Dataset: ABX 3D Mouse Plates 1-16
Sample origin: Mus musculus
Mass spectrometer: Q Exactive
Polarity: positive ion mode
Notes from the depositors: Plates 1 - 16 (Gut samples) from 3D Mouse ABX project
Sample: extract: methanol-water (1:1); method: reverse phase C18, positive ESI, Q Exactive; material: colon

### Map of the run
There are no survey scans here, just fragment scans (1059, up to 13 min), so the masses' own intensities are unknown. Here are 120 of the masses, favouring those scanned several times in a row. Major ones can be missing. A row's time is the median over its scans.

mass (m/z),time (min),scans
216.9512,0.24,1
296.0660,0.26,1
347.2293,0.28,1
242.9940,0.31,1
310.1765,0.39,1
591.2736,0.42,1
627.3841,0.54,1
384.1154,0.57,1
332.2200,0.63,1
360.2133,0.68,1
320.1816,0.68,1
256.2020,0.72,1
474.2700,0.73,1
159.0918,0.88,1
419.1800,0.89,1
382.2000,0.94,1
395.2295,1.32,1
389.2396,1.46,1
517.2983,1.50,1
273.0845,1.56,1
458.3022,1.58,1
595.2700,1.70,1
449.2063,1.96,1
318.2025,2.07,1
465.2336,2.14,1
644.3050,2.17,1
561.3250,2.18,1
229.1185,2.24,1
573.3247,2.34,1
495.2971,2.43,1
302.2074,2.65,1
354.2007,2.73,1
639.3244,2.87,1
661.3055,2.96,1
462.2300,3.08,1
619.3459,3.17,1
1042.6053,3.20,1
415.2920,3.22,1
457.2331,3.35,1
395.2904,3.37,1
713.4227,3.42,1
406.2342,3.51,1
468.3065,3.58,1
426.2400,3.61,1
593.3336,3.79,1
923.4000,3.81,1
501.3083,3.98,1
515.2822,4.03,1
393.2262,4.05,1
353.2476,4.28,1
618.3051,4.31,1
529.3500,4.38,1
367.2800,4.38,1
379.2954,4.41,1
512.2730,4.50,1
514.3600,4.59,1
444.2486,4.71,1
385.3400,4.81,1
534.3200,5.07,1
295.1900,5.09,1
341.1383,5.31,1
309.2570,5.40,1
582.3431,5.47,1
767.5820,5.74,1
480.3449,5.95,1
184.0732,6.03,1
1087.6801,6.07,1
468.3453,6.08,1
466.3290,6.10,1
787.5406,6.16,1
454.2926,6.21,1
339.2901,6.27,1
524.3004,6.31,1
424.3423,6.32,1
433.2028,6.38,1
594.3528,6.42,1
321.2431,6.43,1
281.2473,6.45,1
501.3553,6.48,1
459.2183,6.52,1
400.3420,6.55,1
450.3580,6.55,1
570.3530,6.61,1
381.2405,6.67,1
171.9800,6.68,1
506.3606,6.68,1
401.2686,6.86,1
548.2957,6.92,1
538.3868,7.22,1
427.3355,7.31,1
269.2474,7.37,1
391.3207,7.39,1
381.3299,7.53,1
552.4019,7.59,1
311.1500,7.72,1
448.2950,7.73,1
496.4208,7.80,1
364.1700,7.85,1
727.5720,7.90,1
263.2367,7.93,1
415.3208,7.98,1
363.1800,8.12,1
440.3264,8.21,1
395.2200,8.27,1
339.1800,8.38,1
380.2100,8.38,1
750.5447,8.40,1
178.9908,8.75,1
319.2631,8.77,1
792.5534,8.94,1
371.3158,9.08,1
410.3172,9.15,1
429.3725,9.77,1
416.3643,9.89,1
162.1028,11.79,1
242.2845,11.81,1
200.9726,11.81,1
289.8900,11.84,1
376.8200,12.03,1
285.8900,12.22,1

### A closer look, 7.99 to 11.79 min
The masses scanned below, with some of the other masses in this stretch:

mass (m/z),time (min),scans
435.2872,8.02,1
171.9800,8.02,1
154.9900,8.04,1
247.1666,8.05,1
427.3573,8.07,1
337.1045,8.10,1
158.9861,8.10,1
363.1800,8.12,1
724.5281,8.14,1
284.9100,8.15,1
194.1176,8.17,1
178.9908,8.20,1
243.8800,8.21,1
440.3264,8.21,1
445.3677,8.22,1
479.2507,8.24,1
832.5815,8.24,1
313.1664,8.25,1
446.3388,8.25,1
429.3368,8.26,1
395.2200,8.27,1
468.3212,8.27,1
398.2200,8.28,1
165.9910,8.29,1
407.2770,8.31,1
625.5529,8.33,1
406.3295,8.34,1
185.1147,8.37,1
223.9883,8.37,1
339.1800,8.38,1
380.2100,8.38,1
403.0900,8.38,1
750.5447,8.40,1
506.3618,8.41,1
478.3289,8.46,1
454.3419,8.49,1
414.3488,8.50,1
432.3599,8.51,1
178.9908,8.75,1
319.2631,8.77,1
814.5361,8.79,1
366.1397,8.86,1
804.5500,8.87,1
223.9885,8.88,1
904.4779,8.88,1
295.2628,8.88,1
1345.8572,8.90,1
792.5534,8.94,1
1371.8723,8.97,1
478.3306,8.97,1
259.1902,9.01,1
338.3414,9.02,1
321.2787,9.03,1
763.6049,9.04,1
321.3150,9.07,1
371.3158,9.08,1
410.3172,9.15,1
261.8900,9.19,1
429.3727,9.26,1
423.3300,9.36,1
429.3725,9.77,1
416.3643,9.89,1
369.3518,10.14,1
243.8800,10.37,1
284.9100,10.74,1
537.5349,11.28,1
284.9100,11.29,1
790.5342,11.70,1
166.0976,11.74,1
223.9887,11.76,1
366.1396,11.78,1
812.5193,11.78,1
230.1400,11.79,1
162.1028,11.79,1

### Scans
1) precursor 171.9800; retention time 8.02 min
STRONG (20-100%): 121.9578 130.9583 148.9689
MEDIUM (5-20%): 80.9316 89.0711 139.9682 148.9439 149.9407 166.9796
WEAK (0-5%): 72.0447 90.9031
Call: Likely inorganic or metal-containing ion. Estimated probability 0.80.

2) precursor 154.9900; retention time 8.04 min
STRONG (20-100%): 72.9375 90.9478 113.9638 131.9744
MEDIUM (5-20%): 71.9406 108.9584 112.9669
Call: Likely inorganic or metal-containing ion. Estimated probability 0.80.

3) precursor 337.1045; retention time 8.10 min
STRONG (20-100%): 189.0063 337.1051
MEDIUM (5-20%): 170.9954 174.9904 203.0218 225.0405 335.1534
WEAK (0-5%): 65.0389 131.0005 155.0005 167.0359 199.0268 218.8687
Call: Likely metal adduct ion. Estimated probability 0.58.

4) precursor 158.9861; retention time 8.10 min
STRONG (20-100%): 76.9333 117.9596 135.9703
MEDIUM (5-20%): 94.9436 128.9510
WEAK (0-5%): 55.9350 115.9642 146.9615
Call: Likely inorganic or metal-containing ion. Estimated probability 0.80.

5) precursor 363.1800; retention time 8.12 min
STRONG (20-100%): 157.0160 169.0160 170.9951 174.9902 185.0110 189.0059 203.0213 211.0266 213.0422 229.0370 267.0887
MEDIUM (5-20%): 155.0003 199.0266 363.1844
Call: Likely metal adduct ion. Estimated probability 0.86.

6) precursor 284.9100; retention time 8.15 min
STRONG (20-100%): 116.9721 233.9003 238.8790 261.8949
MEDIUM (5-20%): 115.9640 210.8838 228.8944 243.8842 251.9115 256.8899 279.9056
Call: Likely inorganic or metal-containing ion. Estimated probability 0.80.

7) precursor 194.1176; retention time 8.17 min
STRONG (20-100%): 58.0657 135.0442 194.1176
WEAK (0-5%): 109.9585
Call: Tentatively (4-carboxyphenyl)methyl-trimethylazanium, C[N+](C)(C)Cc1ccc(C(=O)O)cc1 (C11H16NO2, [M]+). Estimated probability 0.57.
Peak formulas, by exact mass:
  58.0657 C3H8N+
  135.0442 C8H7O2+
  194.1176 precursor
Ranked candidates for C11H16NO2 [M]+:
  (4-carboxyphenyl)methyl-trimethylazanium, C[N+](C)(C)Cc1ccc(C(=O)O)cc1, p=0.57
  (3-carboxyphenyl)methyl-trimethylazanium, C[N+](C)(C)Cc1cccc(C(=O)O)c1, p=0.06
  not listed, p=0.37

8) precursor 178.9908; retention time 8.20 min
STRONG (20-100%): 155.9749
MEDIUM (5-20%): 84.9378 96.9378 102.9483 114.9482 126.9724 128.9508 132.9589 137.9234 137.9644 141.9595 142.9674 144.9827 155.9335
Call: Likely inorganic or metal-containing ion. Estimated probability 0.80.

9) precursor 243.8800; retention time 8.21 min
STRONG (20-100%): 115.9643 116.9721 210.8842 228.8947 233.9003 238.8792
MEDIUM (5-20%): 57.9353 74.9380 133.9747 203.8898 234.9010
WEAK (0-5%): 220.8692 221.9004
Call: Likely inorganic or metal-containing ion. Estimated probability 0.80.

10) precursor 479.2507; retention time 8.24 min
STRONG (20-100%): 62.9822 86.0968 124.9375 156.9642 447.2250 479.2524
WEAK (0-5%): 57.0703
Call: Precursor loses CH4O to 447.2250. Fragments with one fitting formula: 86.0968 C5H12N+, 57.0703 C4H9+.

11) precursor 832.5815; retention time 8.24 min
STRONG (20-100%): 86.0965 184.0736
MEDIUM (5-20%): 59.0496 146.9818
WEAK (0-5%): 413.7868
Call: Best ion formula, uncertain: C46H84NNaO8P+. Estimated probability 0.81. Likely class: Glycerophospholipids.
Peak formulas, by exact mass:
  59.0496 C3H7O+
  86.0965 C5H12N+
  146.9818 C2H5NaO4P+

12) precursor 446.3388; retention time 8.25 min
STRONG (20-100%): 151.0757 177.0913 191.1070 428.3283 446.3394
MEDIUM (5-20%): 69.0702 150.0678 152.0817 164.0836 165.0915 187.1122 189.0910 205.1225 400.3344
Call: Precursor loses H2O to 428.3283, CH2O2 to 400.3344. Formula candidates: C26H44N3O3+ 0.80. Top candidate: [M+H]+ of C26H43N3O3. Assuming C26H44N3O3+: fragment formulas: 428.3283 C26H42N3O2+, 400.3344 C25H42N3O+, 205.1225 C13H17O2+, 191.1070 C12H15O2+, 189.0910 C12H13O2+, 187.1122 C13H15O+, 177.0913 C11H13O2+, 165.0915 C10H13O2+, 151.0757 C9H11O2+, 69.0702 C5H9+.

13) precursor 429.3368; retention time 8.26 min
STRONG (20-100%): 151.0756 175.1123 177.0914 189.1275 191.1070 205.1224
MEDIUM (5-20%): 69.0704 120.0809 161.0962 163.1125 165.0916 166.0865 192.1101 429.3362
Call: Formula candidates: C28H45O3+ 0.79. Assuming C28H45O3+: fragments: 205.1224 C13H17O2+, 191.1070 C12H15O2+, 189.1275 C13H17O+, 177.0914 C11H13O2+, 175.1123 C12H15O+, 165.0916 C10H13O2+, 163.1125 C11H15O+, 161.0962 C11H13O+, 151.0756 C9H11O2+, 69.0704 C5H9+.

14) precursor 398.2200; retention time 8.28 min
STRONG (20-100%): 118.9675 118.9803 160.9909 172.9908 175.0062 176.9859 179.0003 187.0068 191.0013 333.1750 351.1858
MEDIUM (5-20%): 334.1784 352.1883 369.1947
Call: Unassigned.

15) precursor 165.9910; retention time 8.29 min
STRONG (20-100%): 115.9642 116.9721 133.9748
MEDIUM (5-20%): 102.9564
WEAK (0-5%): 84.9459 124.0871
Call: Likely inorganic or metal-containing ion. Estimated probability 0.80.

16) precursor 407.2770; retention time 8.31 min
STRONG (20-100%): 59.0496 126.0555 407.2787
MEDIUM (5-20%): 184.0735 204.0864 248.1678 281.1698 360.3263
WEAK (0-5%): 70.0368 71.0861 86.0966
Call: Fragments with one fitting formula: 126.0555 C6H8NO2+, 86.0966 C5H12N+, 71.0861 C5H11+, 59.0496 C3H7O+.

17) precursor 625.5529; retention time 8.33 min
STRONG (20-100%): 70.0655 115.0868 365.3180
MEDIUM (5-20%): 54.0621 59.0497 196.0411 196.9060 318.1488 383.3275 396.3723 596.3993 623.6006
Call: C37H73N2O5+; most likely C37H72N2O5 as [M+H]+. No structure assigned. Estimated probability 0.96. Likely class: Carboxylic acids and derivatives.
Peak formulas, by exact mass:
  59.0497 C3H7O+
  70.0655 C4H8N+
  115.0868 C5H11N2O+
  365.3180 C22H41N2O2+
  383.3275 C22H43N2O3+
Ranked candidates for C37H72N2O5 [M+H]+:
  Ornithine-containing lipid, CC(C)CCCCCCCCCCCC(=O)OC(CCCCCCCCCCCC(C)C)CC(=O)NC(CCCN)C(=O)O, p=0.19
  CCCCCCCCCCCCCCC(CC(=O)NC(CCCN)C(=O)O)OC(=O)CCCCCCCCCCCC(C)C (in silico), p=0.05
  not listed, p=0.76

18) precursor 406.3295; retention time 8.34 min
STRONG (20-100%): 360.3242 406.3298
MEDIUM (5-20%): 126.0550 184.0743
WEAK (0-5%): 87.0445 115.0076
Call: C23H45NNaO3+; most likely C23H45NO3 as [M+Na]+. No structure assigned. Estimated probability 0.74.
Peak formulas, by exact mass:
  87.0445 C4H7O2+
  126.0550 C6H8NO2+
  360.3242 C22H43NNaO+
  406.3298 precursor
Ranked candidates for C23H45NO3 [M+Na]+:
  Serinolamide A, CCCCCCCCCCCCCC=CCCC(=O)N(C)C(CO)COC, p=0.26
  11-(dodecanoylamino)undecanoic acid, CCCCCCCCCCCC(=O)NCCCCCCCCCCC(=O)O, p=0.05
  not listed, p=0.69

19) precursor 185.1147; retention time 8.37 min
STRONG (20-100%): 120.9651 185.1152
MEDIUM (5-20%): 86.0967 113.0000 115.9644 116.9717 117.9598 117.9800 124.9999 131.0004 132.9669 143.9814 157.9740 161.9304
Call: Likely inorganic or metal-containing ion. Estimated probability 0.80.

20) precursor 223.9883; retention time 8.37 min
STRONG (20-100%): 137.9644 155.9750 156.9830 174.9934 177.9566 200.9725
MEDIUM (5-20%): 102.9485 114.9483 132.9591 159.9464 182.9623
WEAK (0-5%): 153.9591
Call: Likely inorganic or metal-containing ion. Estimated probability 0.80.

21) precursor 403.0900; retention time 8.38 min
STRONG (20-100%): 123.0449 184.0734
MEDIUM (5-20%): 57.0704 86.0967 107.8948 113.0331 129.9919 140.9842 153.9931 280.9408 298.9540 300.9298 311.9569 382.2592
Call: Fragments with one fitting formula: 123.0449 C7H7O2+, 86.0967 C5H12N+, 57.0704 C4H9+.

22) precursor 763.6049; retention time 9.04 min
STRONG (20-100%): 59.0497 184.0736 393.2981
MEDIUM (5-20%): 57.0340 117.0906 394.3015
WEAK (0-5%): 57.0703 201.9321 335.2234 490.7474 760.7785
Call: Fragments with one fitting formula: 59.0497 C3H7O+, 57.0340 C3H5O+.

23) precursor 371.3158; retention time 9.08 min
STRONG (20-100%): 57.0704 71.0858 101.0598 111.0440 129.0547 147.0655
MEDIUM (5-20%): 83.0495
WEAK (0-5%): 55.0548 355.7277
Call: C22H42O4, seen as [M+H]+. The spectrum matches Di(2-ethylhexyl) adipate, CCCCC(CC)COC(=O)CCCCC(=O)OCC(CC)CCCC (MSI level 2). Compound class: Fatty Acyls.
Peak formulas, by exact mass:
  55.0548 C4H7+
  57.0704 C4H9+
  71.0858 C5H11+
  83.0495 C5H7O+
  101.0598 C5H9O2+
  111.0440 C6H7O2+
  129.0547 C6H9O3+
  147.0655 C6H11O4+

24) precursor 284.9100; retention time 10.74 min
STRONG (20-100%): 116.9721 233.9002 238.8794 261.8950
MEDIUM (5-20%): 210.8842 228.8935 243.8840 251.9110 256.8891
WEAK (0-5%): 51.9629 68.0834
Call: Likely inorganic or metal-containing ion. Estimated probability 0.80.

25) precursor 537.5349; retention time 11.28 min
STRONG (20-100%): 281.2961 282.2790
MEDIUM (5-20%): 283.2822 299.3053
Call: [M+H]+ of C34H68N2O2; a weak lead is N-[2-(hexadecanoylamino)ethyl]hexadecanamide, CCCCCCCCCCCCCCCC(=O)NCCNC(=O)CCCCCCCCCCCCCCC or something close to it. Estimated probability 0.53. Likely class: Fatty Acyls.
Peak formulas, by exact mass:
  281.2961 C18H37N2+
  282.2790 C18H36NO+
  299.3053 C18H39N2O+

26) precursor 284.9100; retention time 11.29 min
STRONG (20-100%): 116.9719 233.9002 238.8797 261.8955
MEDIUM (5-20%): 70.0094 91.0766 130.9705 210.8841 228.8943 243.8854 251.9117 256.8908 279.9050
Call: Likely inorganic or metal-containing ion. Estimated probability 0.80.

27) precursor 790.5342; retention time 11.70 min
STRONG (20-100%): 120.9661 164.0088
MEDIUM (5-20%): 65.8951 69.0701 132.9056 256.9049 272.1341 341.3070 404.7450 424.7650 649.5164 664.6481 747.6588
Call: Best ion formula, uncertain: C43H78NNaO8P+. Estimated probability 0.72.
Peak formulas, by exact mass:
  69.0701 C5H9+
  164.0088 C2H8NNaO4P+
  341.3070 C21H41O3+
  649.5164 C41H70NaO4+

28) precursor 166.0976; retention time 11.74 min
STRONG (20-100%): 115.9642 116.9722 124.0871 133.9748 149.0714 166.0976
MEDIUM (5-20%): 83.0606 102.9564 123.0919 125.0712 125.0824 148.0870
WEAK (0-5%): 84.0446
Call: C8H12N3O+; most likely C8H11N3O as [M+H]+. No structure assigned. This scan alone may not settle the call. Estimated probability 0.91.
Peak formulas, by exact mass:
  83.0606 C4H7N2+
  84.0446 C4H6NO+
  123.0919 C7H11N2+
  124.0871 C6H10N3+
  125.0712 C6H9N2O+
  148.0870 C8H10N3+
  149.0714 C8H9N2O+
  166.0976 precursor

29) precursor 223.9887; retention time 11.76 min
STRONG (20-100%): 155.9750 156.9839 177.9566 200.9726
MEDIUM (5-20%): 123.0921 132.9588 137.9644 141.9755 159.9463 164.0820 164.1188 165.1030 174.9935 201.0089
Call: Likely inorganic or metal-containing ion. Estimated probability 0.80.

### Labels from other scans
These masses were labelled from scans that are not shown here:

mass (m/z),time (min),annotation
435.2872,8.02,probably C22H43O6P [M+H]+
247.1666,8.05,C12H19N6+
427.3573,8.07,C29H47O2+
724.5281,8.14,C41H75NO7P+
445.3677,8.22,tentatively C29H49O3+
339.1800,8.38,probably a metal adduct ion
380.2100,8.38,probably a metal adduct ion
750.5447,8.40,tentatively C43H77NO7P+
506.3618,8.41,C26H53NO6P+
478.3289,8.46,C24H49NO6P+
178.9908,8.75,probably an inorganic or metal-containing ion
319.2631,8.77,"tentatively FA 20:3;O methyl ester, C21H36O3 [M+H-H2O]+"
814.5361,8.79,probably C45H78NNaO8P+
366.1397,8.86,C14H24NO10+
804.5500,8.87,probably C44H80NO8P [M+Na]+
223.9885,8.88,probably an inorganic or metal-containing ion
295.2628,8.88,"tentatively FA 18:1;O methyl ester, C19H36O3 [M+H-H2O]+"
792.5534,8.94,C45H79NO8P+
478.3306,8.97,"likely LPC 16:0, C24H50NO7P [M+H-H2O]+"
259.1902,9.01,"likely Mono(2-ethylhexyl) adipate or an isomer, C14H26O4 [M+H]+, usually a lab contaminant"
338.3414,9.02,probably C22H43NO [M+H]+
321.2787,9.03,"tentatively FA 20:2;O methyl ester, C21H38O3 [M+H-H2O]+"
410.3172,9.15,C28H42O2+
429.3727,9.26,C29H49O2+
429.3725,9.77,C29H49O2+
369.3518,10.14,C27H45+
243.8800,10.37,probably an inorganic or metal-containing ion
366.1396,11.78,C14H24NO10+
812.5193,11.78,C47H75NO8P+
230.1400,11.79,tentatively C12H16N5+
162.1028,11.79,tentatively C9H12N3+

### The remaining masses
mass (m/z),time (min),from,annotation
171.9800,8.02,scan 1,probably an inorganic or metal-containing ion
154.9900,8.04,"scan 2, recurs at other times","probably an inorganic or metal-containing ion (perhaps background, or a peak's tail)"
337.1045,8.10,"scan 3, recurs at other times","probably a metal adduct ion (perhaps background, or a peak's tail)"
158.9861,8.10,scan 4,probably an inorganic or metal-containing ion
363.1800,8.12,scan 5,probably a metal adduct ion
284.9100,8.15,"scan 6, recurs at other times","probably an inorganic or metal-containing ion (perhaps background, or a peak's tail)"
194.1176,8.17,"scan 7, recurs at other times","tentatively (4-carboxyphenyl)methyl-trimethylazanium, C11H16NO2 [M]+, usually a lab contaminant (perhaps background, or a peak's tail)"
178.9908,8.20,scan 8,probably an inorganic or metal-containing ion
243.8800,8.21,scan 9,probably an inorganic or metal-containing ion
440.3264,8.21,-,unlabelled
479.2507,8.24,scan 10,unlabelled
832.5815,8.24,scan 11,tentatively C46H84NNaO8P+
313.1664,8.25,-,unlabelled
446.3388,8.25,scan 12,unlabelled
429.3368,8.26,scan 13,unlabelled
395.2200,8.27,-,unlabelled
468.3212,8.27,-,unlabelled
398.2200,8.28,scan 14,unlabelled
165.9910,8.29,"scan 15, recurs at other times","probably an inorganic or metal-containing ion (perhaps background, or a peak's tail)"
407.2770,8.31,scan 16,unlabelled
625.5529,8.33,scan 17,probably C37H72N2O5 [M+H]+
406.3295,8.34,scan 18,probably C23H45NO3 [M+Na]+
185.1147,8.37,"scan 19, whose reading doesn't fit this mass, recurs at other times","unlabelled (perhaps background, or a peak's tail)"
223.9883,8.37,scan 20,probably an inorganic or metal-containing ion
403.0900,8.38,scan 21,unlabelled
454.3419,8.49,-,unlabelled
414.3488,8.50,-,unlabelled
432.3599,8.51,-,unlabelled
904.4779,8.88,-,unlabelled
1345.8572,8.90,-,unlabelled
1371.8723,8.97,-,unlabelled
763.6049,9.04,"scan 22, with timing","probably [2M+Na]+ of the molecule that gives 371.3158 (putatively Di(2-ethylhexyl) adipate), usually a lab contaminant"
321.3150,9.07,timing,probably [M+H-NH3]+ of the molecule that gives 338.3414 (C22H43NO)
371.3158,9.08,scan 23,"putatively Di(2-ethylhexyl) adipate, C22H42O4 [M+H]+, usually a lab contaminant"
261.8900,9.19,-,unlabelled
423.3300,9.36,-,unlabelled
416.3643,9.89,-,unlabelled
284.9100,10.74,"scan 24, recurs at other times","probably an inorganic or metal-containing ion (perhaps background, or a peak's tail)"
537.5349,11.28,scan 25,"tentatively N-[2-(hexadecanoylamino)ethyl]hexadecanamide or an isomer, C34H68N2O2 [M+H]+, usually a lab contaminant"
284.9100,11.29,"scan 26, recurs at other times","probably an inorganic or metal-containing ion (perhaps background, or a peak's tail)"
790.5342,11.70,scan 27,tentatively C43H78NNaO8P+
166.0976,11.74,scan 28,probably C8H11N3O [M+H]+
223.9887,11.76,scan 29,probably an inorganic or metal-containing ion

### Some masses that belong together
- At 9.02 min, 2 masses probably come from one molecule, C22H43NO: 338.3414 [M+H]+ and 321.3150 [M+H-NH3]+.
- At 9.08 min, 2 masses probably come from one molecule, putatively Di(2-ethylhexyl) adipate (C22H42O4), usually a lab contaminant: 371.3158 [M+H]+ and 763.6049 [2M+Na]+.